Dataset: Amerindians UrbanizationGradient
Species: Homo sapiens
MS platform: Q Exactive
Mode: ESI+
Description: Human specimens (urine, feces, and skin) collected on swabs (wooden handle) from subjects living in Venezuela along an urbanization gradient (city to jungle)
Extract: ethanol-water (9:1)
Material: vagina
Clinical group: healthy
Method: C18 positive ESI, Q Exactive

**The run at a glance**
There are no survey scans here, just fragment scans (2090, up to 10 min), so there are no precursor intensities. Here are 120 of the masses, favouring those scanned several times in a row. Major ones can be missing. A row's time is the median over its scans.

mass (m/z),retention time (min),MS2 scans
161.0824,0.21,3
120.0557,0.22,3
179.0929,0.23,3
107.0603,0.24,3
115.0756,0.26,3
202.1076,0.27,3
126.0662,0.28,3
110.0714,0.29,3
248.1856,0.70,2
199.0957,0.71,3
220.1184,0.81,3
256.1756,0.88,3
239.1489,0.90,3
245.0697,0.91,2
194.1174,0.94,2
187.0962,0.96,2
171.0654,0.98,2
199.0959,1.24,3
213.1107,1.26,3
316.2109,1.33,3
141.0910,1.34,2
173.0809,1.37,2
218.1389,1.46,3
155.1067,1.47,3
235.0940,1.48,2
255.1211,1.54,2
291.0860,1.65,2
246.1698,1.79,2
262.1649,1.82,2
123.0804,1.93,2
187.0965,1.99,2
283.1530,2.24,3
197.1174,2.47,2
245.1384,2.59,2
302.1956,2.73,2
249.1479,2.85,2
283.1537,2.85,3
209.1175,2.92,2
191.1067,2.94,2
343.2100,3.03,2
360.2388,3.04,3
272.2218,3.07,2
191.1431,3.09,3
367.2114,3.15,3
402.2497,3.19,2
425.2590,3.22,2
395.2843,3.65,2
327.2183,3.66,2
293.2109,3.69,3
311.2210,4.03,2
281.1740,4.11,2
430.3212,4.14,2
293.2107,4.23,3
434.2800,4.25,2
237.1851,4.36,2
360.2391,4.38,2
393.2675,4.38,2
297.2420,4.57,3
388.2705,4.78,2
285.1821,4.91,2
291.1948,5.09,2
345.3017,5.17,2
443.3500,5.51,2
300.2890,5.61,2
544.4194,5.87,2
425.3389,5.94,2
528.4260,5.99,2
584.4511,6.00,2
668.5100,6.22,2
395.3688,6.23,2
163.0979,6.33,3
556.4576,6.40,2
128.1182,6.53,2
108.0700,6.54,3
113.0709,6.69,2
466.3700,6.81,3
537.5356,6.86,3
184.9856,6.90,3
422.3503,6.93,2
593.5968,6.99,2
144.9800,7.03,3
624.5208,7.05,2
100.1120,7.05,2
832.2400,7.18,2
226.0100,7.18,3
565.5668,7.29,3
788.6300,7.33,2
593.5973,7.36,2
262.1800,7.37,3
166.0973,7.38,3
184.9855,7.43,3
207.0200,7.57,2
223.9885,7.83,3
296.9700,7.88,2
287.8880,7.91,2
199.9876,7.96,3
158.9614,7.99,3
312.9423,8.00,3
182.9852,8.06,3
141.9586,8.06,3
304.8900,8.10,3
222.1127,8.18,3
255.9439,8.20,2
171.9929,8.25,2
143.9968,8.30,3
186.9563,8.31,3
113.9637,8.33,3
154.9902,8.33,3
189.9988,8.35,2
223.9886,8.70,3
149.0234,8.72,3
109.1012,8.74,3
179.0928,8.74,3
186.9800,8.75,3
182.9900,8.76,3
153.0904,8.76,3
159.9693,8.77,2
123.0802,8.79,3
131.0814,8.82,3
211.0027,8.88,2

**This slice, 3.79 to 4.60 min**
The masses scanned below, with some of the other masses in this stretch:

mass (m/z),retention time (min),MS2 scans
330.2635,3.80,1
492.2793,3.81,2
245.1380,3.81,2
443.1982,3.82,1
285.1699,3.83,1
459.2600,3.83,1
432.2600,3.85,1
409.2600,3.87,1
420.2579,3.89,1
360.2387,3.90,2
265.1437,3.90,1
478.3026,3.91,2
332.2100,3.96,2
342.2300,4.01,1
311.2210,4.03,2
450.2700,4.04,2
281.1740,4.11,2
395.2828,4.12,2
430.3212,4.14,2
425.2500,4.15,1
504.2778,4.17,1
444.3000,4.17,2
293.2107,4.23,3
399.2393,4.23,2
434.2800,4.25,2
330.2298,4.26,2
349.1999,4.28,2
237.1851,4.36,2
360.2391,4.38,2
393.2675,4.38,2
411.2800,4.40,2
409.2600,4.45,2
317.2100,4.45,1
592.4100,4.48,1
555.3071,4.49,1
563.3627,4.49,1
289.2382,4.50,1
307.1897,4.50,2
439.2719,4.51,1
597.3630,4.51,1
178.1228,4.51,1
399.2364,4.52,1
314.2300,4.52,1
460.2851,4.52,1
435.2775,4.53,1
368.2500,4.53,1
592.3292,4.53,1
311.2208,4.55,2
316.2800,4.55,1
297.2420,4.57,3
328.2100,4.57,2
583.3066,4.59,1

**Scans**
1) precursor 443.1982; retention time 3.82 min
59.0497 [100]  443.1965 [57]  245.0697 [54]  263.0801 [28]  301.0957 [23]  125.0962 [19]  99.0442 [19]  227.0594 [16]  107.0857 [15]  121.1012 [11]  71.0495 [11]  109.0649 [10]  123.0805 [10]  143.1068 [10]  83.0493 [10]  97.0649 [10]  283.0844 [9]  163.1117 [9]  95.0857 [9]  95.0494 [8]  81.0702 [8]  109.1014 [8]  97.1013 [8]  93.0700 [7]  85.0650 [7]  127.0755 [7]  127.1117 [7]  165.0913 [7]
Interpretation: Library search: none. No confident formula. Fragments with one fitting formula: 109.1014 C8H13+, 107.0857 C8H11+, 97.1013 C7H13+, 95.0857 C7H11+, 95.0494 C6H7O+, 93.0700 C7H9+, 85.0650 C5H9O+, 81.0702 C6H9+, 71.0495 C4H7O+, 59.0497 C3H7O+.

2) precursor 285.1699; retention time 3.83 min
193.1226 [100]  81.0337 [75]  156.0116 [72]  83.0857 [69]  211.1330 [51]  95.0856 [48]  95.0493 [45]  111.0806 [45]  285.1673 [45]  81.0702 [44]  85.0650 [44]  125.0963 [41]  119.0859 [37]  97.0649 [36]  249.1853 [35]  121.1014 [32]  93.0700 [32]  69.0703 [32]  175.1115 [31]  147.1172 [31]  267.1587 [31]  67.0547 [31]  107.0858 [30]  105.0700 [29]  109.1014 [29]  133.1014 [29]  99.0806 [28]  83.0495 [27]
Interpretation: Likely formula C15H24O5 ([M+H]+, ion C15H25O5+).
Assigned peaks:
- m/z 67.0547 C5H7+
- m/z 69.0703 C5H9+
- m/z 81.0337 C5H5O+
- m/z 81.0702 C6H9+
- m/z 83.0495 C5H7O+
- m/z 83.0857 C6H11+
- m/z 85.0650 C5H9O+
- m/z 93.0700 C7H9+ (C8H16O5 lost)
- m/z 95.0493 C6H7O+ (C9H18O4 lost)
- m/z 95.0856 C7H11+ (C8H14O5 lost)
- m/z 97.0649 C6H9O+ (C9H16O4 lost)
- m/z 99.0806 C6H11O+ (C9H14O4 lost)
- m/z 105.0700 C8H9+ (C7H16O5 lost)
- m/z 107.0858 C8H11+ (C7H14O5 lost)
- m/z 109.1014 C8H13+ (C7H12O5 lost)
- m/z 111.0806 C7H11O+ (C8H14O4 lost)
- m/z 119.0859 C9H11+ (C6H14O5 lost)
- m/z 147.1172 C11H15+ (C4H10O5 lost)
- m/z 175.1115 C12H15O+
- m/z 193.1226 C12H17O2+ (C3H8O3 lost)
- m/z 211.1330 C12H19O3+ (C3H6O2 lost)
- m/z 267.1587 C15H23O4+ (H2O lost)
- m/z 285.1673 C15H25O5+ (precursor)
Possible structures for C15H24O5 [M+H]+ (probability):
- 12% CCC=CCC1C(=O)CCC1CC(=O)OCC(O)CO
- 3% O=C(CCCCCCCc1ccco1)OCC(O)CO (in silico)
- 85% other

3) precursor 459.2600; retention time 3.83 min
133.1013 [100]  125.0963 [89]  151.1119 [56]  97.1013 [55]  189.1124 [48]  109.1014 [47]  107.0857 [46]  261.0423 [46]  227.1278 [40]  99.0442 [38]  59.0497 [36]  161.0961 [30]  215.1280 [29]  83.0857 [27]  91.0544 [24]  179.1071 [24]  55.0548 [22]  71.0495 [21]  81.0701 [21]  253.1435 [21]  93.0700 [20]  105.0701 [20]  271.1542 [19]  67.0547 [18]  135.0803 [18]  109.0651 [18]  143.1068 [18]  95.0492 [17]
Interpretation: Ion formula probably C23H39O9+.
Assigned peaks:
- m/z 55.0548 C4H7+
- m/z 59.0497 C3H7O+
- m/z 67.0547 C5H7+
- m/z 71.0495 C4H7O+
- m/z 81.0701 C6H9+
- m/z 83.0857 C6H11+
- m/z 91.0544 C7H7+
- m/z 93.0700 C7H9+
- m/z 95.0492 C6H7O+
- m/z 97.1013 C7H13+
- m/z 99.0442 C5H7O2+
- m/z 105.0701 C8H9+
- m/z 107.0857 C8H11+
- m/z 109.0651 C7H9O+
- m/z 109.1014 C8H13+
- m/z 143.1068 C8H15O2+
- m/z 151.1119 C10H15O+
- m/z 161.0961 C11H13O+
- m/z 179.1071 C11H15O2+
- m/z 189.1124 C9H17O4+
- m/z 215.1280 C11H19O4+
- m/z 227.1278 C12H19O4+
- m/z 253.1435 C14H21O4+
- m/z 271.1542 C14H23O5+ (C9H16O4 lost)

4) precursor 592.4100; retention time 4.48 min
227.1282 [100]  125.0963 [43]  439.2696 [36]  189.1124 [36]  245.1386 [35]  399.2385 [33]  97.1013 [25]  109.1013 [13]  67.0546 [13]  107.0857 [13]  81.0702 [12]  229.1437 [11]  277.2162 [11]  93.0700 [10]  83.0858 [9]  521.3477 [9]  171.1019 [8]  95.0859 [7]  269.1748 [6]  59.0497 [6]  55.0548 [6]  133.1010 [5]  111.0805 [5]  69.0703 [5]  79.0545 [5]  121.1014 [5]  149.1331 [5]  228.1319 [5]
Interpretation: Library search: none. No confident formula. Fragments with one fitting formula: 109.1013 C8H13+, 107.0857 C8H11+, 97.1013 C7H13+, 95.0859 C7H11+, 93.0700 C7H9+, 83.0858 C6H11+, 81.0702 C6H9+, 79.0545 C6H7+, 69.0703 C5H9+, 67.0546 C5H7+, 59.0497 C3H7O+, 55.0548 C4H7+.

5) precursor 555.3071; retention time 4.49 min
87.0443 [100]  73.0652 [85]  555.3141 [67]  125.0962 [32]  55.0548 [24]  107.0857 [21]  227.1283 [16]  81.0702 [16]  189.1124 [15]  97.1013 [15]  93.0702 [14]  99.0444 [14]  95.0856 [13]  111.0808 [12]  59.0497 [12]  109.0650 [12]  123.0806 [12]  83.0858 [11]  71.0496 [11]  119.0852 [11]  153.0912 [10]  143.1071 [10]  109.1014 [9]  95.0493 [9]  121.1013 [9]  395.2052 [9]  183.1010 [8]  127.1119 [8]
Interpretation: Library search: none. Candidate ion formulas, none certain: C31H43N2O7+, score 0.22; C29H48O8P+, score 0.21. Fragments with one fitting formula: 143.1071 C8H15O2+, 119.0852 C9H11+, 111.0808 C7H11O+, 109.1014 C8H13+, 107.0857 C8H11+, 99.0444 C5H7O2+, 97.1013 C7H13+, 95.0856 C7H11+, 93.0702 C7H9+, 87.0443 C4H7O2+, 83.0858 C6H11+, 81.0702 C6H9+, 73.0652 C4H9O+, 71.0496 C4H7O+, 59.0497 C3H7O+, 55.0548 C4H7+.

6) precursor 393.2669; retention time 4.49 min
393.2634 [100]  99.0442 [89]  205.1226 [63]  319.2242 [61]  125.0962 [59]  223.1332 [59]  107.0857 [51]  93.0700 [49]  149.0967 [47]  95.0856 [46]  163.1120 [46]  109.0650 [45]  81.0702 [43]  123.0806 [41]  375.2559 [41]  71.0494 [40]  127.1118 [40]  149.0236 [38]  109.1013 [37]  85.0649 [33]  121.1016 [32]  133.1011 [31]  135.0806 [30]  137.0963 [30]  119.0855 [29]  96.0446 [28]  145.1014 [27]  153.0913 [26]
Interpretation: Ion formula probably C23H37O5+.
Assigned peaks:
- m/z 71.0494 C4H7O+
- m/z 81.0702 C6H9+
- m/z 85.0649 C5H9O+
- m/z 93.0700 C7H9+
- m/z 95.0856 C7H11+
- m/z 99.0442 C5H7O2+
- m/z 107.0857 C8H11+
- m/z 109.0650 C7H9O+
- m/z 109.1013 C8H13+
- m/z 119.0855 C9H11+
- m/z 127.1118 C8H15O+
- m/z 137.0963 C9H13O+
- m/z 145.1014 C11H13+
- m/z 149.0236 C8H5O3+
- m/z 149.0967 C10H13O+
- m/z 153.0913 C9H13O2+
- m/z 163.1120 C11H15O+
- m/z 205.1226 C13H17O2+ (C10H20O3 lost)
- m/z 223.1332 C13H19O3+ (C10H18O2 lost)
- m/z 393.2634 C23H37O5+ (precursor)

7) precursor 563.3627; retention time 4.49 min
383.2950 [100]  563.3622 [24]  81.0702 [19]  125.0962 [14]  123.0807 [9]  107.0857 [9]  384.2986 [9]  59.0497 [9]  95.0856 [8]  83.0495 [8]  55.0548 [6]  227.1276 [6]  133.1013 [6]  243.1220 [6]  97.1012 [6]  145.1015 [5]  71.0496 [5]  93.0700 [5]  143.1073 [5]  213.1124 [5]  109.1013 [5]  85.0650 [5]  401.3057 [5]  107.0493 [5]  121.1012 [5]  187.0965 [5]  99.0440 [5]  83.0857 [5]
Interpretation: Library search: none. No confident formula. Fragments with one fitting formula: 145.1015 C11H13+, 143.1073 C8H15O2+, 107.0857 C8H11+, 97.1012 C7H13+, 95.0856 C7H11+, 93.0700 C7H9+, 83.0495 C5H7O+, 81.0702 C6H9+, 71.0496 C4H7O+, 59.0497 C3H7O+, 55.0548 C4H7+.

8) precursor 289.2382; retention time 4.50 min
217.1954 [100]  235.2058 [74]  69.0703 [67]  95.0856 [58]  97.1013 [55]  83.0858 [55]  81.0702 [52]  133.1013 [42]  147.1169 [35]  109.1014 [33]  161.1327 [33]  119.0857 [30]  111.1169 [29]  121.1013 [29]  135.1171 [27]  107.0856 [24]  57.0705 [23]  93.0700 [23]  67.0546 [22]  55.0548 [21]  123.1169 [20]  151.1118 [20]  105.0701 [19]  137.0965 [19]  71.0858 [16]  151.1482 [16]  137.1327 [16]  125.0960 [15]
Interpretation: Likely formula C16H32O4 ([M+H]+, ion C16H33O4+). Class: Fatty Acyls.
Assigned peaks:
- m/z 55.0548 C4H7+
- m/z 57.0705 C4H9+
- m/z 67.0546 C5H7+
- m/z 69.0703 C5H9+
- m/z 71.0858 C5H11+
- m/z 81.0702 C6H9+
- m/z 83.0858 C6H11+
- m/z 93.0700 C7H9+
- m/z 95.0856 C7H11+
- m/z 97.1013 C7H13+ (C9H20O4 lost)
- m/z 105.0701 C8H9+
- m/z 107.0856 C8H11+
- m/z 109.1014 C8H13+
- m/z 111.1169 C8H15+ (C8H18O4 lost)
- m/z 119.0857 C9H11+
- m/z 123.1169 C9H15+
- m/z 135.1171 C10H15+
- m/z 137.0965 C9H13O+
- m/z 137.1327 C10H17+
- m/z 147.1169 C11H15+
- m/z 151.1118 C10H15O+
- m/z 151.1482 C11H19+
- m/z 217.1954 C16H25+
- m/z 235.2058 C16H27O+ (3 H2O lost)
Possible structures for C16H32O4 [M+H]+ (probability):
- 13% 10,16-dihydroxyhexadecanoic acid, O=C(O)CCCCCCCCC(O)CCCCCCO
- 5% 9,16-dihydroxy-palmitic acid, O=C(O)CCCCCCCC(O)CCCCCCCO
- 3% 11,16-dihydroxyhexadecanoic acid, O=C(O)CCCCCCCCCC(O)CCCCCO
- 79% other

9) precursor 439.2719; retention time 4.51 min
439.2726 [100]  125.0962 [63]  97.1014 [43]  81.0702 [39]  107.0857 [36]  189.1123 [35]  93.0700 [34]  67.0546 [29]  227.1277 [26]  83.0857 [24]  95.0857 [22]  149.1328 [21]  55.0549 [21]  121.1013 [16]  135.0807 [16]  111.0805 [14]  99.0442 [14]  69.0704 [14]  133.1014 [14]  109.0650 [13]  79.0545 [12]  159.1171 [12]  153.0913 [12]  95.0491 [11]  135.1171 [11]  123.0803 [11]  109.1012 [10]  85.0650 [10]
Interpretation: Ion formula probably C24H39O7+.
Assigned peaks:
- m/z 55.0549 C4H7+
- m/z 67.0546 C5H7+
- m/z 69.0704 C5H9+
- m/z 79.0545 C6H7+
- m/z 81.0702 C6H9+
- m/z 83.0857 C6H11+
- m/z 85.0650 C5H9O+
- m/z 93.0700 C7H9+
- m/z 95.0491 C6H7O+
- m/z 95.0857 C7H11+
- m/z 97.1014 C7H13+
- m/z 99.0442 C5H7O2+
- m/z 107.0857 C8H11+
- m/z 109.0650 C7H9O+
- m/z 109.1012 C8H13+
- m/z 111.0805 C7H11O+
- m/z 135.1171 C10H15+
- m/z 149.1328 C11H17+
- m/z 153.0913 C9H13O2+
- m/z 159.1171 C12H15+
- m/z 189.1123 C9H17O4+
- m/z 227.1277 C12H19O4+
- m/z 439.2726 C24H39O7+ (precursor)

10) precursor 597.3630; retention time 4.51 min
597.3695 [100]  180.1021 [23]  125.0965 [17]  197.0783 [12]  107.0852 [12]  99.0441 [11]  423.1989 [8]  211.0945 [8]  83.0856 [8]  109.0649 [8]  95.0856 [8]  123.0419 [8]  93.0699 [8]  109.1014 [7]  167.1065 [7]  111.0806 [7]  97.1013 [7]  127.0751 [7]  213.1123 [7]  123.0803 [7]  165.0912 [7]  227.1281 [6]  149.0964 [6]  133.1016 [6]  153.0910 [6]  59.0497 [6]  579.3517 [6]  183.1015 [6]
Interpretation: [M+H]+ of C33H48N4O6; best candidate, uncertain: Stercobilinogen, CCC1C(=O)NC(Cc2[nH]c(Cc3[nH]c(CC4NC(=O)C(C)C4CC)c(C)c3CCC(=O)O)c(CCC(=O)O)c2C)C1C. This scan alone may not settle the call.
Assigned peaks:
- m/z 59.0497 C3H7O+
- m/z 83.0856 C6H11+
- m/z 93.0699 C7H9+
- m/z 95.0856 C7H11+
- m/z 97.1013 C7H13+
- m/z 99.0441 C5H7O2+
- m/z 107.0852 C8H11+
- m/z 109.0649 C7H9O+
- m/z 109.1014 C8H13+
- m/z 111.0806 C7H11O+
- m/z 127.0751 C7H11O2+
- m/z 149.0964 C10H13O+
- m/z 153.0910 C9H13O2+
- m/z 165.0912 C10H13O2+
- m/z 167.1065 C10H15O2+
- m/z 180.1021 C10H14NO2+
- m/z 183.1015 C10H15O3+
- m/z 211.0945 C9H13N3O3+•
- m/z 213.1123 C11H17O4+
- m/z 579.3517 C33H47N4O5+ (H2O lost)
- m/z 597.3695 C33H49N4O6+ (precursor)
Possible structures for C33H48N4O6 [M+H]+ (probability):
- 66% Stercobilinogen, CCC1C(=O)NC(Cc2[nH]c(Cc3[nH]c(CC4NC(=O)C(C)C4CC)c(C)c3CCC(=O)O)c(CCC(=O)O)c2C)C1C
- 34% other

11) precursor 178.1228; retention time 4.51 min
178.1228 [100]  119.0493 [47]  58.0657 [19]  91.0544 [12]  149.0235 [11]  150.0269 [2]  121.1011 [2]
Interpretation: Likely formula C11H16NO ([M]+, ion C11H16NO+).
Assigned peaks:
- m/z 58.0657 C3H8N+ (C8H8O lost)
- m/z 91.0544 C7H7+ (C4H9NO lost)
- m/z 119.0493 C8H7O+ (C3H9N lost)
- m/z 178.1228 C11H16NO+ (precursor)

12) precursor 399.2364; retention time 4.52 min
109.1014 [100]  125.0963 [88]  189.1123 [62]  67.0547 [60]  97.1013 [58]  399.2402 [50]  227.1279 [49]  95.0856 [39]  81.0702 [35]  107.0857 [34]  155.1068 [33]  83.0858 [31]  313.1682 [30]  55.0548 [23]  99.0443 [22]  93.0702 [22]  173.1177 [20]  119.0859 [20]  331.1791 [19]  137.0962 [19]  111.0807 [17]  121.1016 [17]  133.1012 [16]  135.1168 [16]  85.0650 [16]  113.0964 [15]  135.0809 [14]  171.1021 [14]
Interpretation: Ion formula probably C21H35O7+. This scan alone may not settle the call.
Assigned peaks:
- m/z 55.0548 C4H7+
- m/z 67.0547 C5H7+
- m/z 81.0702 C6H9+
- m/z 83.0858 C6H11+
- m/z 85.0650 C5H9O+
- m/z 93.0702 C7H9+
- m/z 95.0856 C7H11+
- m/z 97.1013 C7H13+
- m/z 99.0443 C5H7O2+
- m/z 107.0857 C8H11+
- m/z 109.1014 C8H13+
- m/z 111.0807 C7H11O+
- m/z 113.0964 C7H13O+
- m/z 119.0859 C9H11+
- m/z 135.1168 C10H15+
- m/z 137.0962 C9H13O+
- m/z 155.1068 C9H15O2+
- m/z 171.1021 C9H15O3+
- m/z 173.1177 C9H17O3+
- m/z 189.1123 C9H17O4+
- m/z 227.1279 C12H19O4+ (C9H16O3 lost)
- m/z 399.2402 C21H35O7+ (precursor)

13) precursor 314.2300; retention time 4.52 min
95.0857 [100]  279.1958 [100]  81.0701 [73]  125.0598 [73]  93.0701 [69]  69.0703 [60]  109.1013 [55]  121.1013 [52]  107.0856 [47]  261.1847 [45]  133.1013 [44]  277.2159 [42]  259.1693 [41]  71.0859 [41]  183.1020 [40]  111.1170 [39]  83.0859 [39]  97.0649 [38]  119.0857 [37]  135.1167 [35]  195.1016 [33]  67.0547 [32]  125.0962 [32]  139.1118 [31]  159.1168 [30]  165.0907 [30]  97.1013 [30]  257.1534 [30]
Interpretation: Ion formula probably C17H32NO4+.
Assigned peaks:
- m/z 67.0547 C5H7+
- m/z 69.0703 C5H9+
- m/z 71.0859 C5H11+
- m/z 81.0701 C6H9+
- m/z 83.0859 C6H11+
- m/z 93.0701 C7H9+
- m/z 95.0857 C7H11+
- m/z 97.0649 C6H9O+
- m/z 97.1013 C7H13+
- m/z 107.0856 C8H11+
- m/z 109.1013 C8H13+
- m/z 111.1170 C8H15+
- m/z 119.0857 C9H11+
- m/z 125.0598 C7H9O2+ (C10H23NO2 lost)
- m/z 135.1167 C10H15+ (C7H17NO4 lost)
- m/z 139.1118 C9H15O+ (C8H17NO3 lost)
- m/z 159.1168 C12H15+
- m/z 165.0907 C10H13O2+
- m/z 183.1020 C10H15O3+ (C7H17NO lost)
- m/z 261.1847 C17H25O2+ (2 H2O + NH3 lost)
- m/z 279.1958 C17H27O3+ (H2O + NH3 lost)

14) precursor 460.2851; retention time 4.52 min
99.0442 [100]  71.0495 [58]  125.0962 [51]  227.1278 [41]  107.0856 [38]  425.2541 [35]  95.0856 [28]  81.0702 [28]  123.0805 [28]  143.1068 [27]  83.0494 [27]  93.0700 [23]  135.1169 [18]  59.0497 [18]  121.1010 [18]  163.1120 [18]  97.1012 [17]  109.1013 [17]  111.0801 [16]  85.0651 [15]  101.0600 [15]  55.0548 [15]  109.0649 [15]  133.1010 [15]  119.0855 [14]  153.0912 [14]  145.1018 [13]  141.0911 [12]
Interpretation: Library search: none. No confident formula. Fragments with one fitting formula: 145.1018 C11H13+, 135.1169 C10H15+, 119.0855 C9H11+, 109.1013 C8H13+, 107.0856 C8H11+, 101.0600 C5H9O2+, 97.1012 C7H13+, 95.0856 C7H11+, 93.0700 C7H9+, 85.0651 C5H9O+, 83.0494 C5H7O+, 81.0702 C6H9+, 71.0495 C4H7O+, 59.0497 C3H7O+, 55.0548 C4H7+.

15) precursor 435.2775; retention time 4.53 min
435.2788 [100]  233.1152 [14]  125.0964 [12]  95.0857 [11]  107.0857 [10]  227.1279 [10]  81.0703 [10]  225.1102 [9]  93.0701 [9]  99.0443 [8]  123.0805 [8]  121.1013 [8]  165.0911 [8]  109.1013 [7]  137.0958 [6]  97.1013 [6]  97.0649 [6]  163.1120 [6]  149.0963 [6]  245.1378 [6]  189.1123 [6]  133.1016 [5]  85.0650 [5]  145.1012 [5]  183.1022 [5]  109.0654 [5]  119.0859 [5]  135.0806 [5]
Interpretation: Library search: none. No confident formula. Fragments with one fitting formula: 145.1012 C11H13+, 119.0859 C9H11+, 109.1013 C8H13+, 109.0654 C7H9O+, 107.0857 C8H11+, 97.1013 C7H13+, 95.0857 C7H11+, 93.0701 C7H9+, 85.0650 C5H9O+, 81.0703 C6H9+.

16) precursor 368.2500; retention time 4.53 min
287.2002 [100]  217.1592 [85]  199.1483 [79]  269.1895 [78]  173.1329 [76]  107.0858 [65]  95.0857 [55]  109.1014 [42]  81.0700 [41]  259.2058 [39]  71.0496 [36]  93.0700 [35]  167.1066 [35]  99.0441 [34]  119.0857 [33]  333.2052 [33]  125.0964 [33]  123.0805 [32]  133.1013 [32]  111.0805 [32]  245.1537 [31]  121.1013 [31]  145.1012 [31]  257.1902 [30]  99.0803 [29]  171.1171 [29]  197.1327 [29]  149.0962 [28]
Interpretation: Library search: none. No confident formula. Fragments with one fitting formula: 145.1012 C11H13+, 119.0857 C9H11+, 109.1014 C8H13+, 107.0858 C8H11+, 95.0857 C7H11+, 93.0700 C7H9+, 81.0700 C6H9+, 71.0496 C4H7O+.

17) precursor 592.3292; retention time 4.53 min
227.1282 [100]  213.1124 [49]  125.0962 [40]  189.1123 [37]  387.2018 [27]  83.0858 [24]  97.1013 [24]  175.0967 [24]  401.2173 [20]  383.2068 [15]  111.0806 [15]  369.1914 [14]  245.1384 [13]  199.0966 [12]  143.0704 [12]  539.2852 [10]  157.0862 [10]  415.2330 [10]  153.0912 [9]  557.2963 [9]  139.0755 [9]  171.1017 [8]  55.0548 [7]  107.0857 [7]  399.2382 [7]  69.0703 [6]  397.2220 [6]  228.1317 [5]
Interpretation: Ion formula probably C28H50NO12+.
Assigned peaks:
- m/z 55.0548 C4H7+
- m/z 69.0703 C5H9+
- m/z 83.0858 C6H11+
- m/z 97.1013 C7H13+
- m/z 107.0857 C8H11+
- m/z 111.0806 C7H11O+
- m/z 139.0755 C8H11O2+
- m/z 143.0704 C7H11O3+
- m/z 153.0912 C9H13O2+
- m/z 157.0862 C8H13O3+
- m/z 171.1017 C9H15O3+
- m/z 175.0967 C8H15O4+
- m/z 189.1123 C9H17O4+
- m/z 199.0966 C10H15O4+
- m/z 213.1124 C11H17O4+
- m/z 227.1282 C12H19O4+
- m/z 245.1384 C12H21O5+
- m/z 369.1914 C19H29O7+
- m/z 383.2068 C20H31O7+
- m/z 387.2018 C19H31O8+
- m/z 397.2220 C21H33O7+ (C7H17NO5 lost)
- m/z 399.2382 C21H35O7+ (C7H15NO5 lost)
- m/z 401.2173 C20H33O8+ (C8H17NO4 lost)
- m/z 415.2330 C21H35O8+ (C7H15NO4 lost)
- m/z 539.2852 C28H43O10+ (2 H2O + NH3 lost)
- m/z 557.2963 C28H45O11+ (H2O + NH3 lost)

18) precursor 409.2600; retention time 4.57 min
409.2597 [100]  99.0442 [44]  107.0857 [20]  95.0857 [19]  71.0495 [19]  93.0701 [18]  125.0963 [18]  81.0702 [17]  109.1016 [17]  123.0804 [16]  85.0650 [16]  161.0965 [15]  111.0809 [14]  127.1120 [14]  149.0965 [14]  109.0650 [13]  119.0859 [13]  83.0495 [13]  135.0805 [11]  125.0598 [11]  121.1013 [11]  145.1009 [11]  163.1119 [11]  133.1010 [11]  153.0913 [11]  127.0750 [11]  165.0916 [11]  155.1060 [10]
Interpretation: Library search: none. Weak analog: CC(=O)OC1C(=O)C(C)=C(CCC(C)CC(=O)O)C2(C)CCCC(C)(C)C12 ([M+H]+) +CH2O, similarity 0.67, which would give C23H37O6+. Candidate ion formulas, none certain: C23H37O6+, score 0.57; C24H33N4O2+, score 0.13. Top candidate: [M+H]+ of C23H36O6. Under C23H37O6+: fragment formulas: 165.0916 C10H13O2+, 163.1119 C11H15O+, 161.0965 C11H13O+, 155.1060 C9H15O2+, 153.0913 C9H13O2+, 149.0965 C10H13O+, 145.1009 C11H13+, 127.1120 C8H15O+, 127.0750 C7H11O2+, 125.0598 C7H9O2+, 119.0859 C9H11+, 111.0809 C7H11O+, 109.1016 C8H13+, 109.0650 C7H9O+, 107.0857 C8H11+, 99.0442 C5H7O2+, 95.0857 C7H11+, 93.0701 C7H9+, 85.0650 C5H9O+, 83.0495 C5H7O+, 81.0702 C6H9+, 71.0495 C4H7O+.

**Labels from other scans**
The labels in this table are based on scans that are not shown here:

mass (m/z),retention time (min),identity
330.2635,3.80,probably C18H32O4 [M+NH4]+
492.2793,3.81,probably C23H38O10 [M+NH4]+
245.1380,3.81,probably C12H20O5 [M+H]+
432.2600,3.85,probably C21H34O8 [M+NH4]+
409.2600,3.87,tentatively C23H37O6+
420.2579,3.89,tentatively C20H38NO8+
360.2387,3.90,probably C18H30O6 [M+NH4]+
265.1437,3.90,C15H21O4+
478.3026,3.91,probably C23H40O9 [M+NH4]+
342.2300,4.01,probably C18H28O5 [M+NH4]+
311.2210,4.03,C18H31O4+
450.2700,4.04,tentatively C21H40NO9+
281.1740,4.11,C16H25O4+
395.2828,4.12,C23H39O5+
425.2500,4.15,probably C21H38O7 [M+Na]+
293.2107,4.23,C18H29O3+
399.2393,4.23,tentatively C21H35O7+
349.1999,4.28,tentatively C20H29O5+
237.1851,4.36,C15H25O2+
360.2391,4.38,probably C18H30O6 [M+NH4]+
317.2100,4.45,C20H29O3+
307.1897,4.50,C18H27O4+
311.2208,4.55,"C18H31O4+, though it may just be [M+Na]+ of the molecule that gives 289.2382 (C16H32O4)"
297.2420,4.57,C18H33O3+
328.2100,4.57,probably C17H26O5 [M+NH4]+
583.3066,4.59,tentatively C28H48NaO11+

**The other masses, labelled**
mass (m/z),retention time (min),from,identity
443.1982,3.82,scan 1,not assigned
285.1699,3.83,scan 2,probably C15H24O5 [M+H]+
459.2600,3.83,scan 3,tentatively C23H39O9+
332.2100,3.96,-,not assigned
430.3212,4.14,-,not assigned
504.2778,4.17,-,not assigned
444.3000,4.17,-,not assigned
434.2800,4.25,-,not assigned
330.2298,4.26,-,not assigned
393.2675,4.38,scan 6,tentatively C23H37O5+
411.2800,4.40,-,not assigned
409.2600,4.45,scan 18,not assigned
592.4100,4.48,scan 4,not assigned
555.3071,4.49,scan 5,not assigned
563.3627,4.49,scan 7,not assigned
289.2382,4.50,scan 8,probably C16H32O4 [M+H]+
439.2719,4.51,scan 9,tentatively C24H39O7+
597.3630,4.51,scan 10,"tentatively Stercobilinogen, C33H48N4O6 [M+H]+"
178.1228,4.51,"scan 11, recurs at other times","probably C11H16NO [M]+ (perhaps background, or a peak's tail)"
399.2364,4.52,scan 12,tentatively C21H35O7+
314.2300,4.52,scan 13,tentatively C17H32NO4+
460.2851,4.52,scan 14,not assigned
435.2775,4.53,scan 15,not assigned
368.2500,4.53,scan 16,not assigned
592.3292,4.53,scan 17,tentatively C28H50NO12+
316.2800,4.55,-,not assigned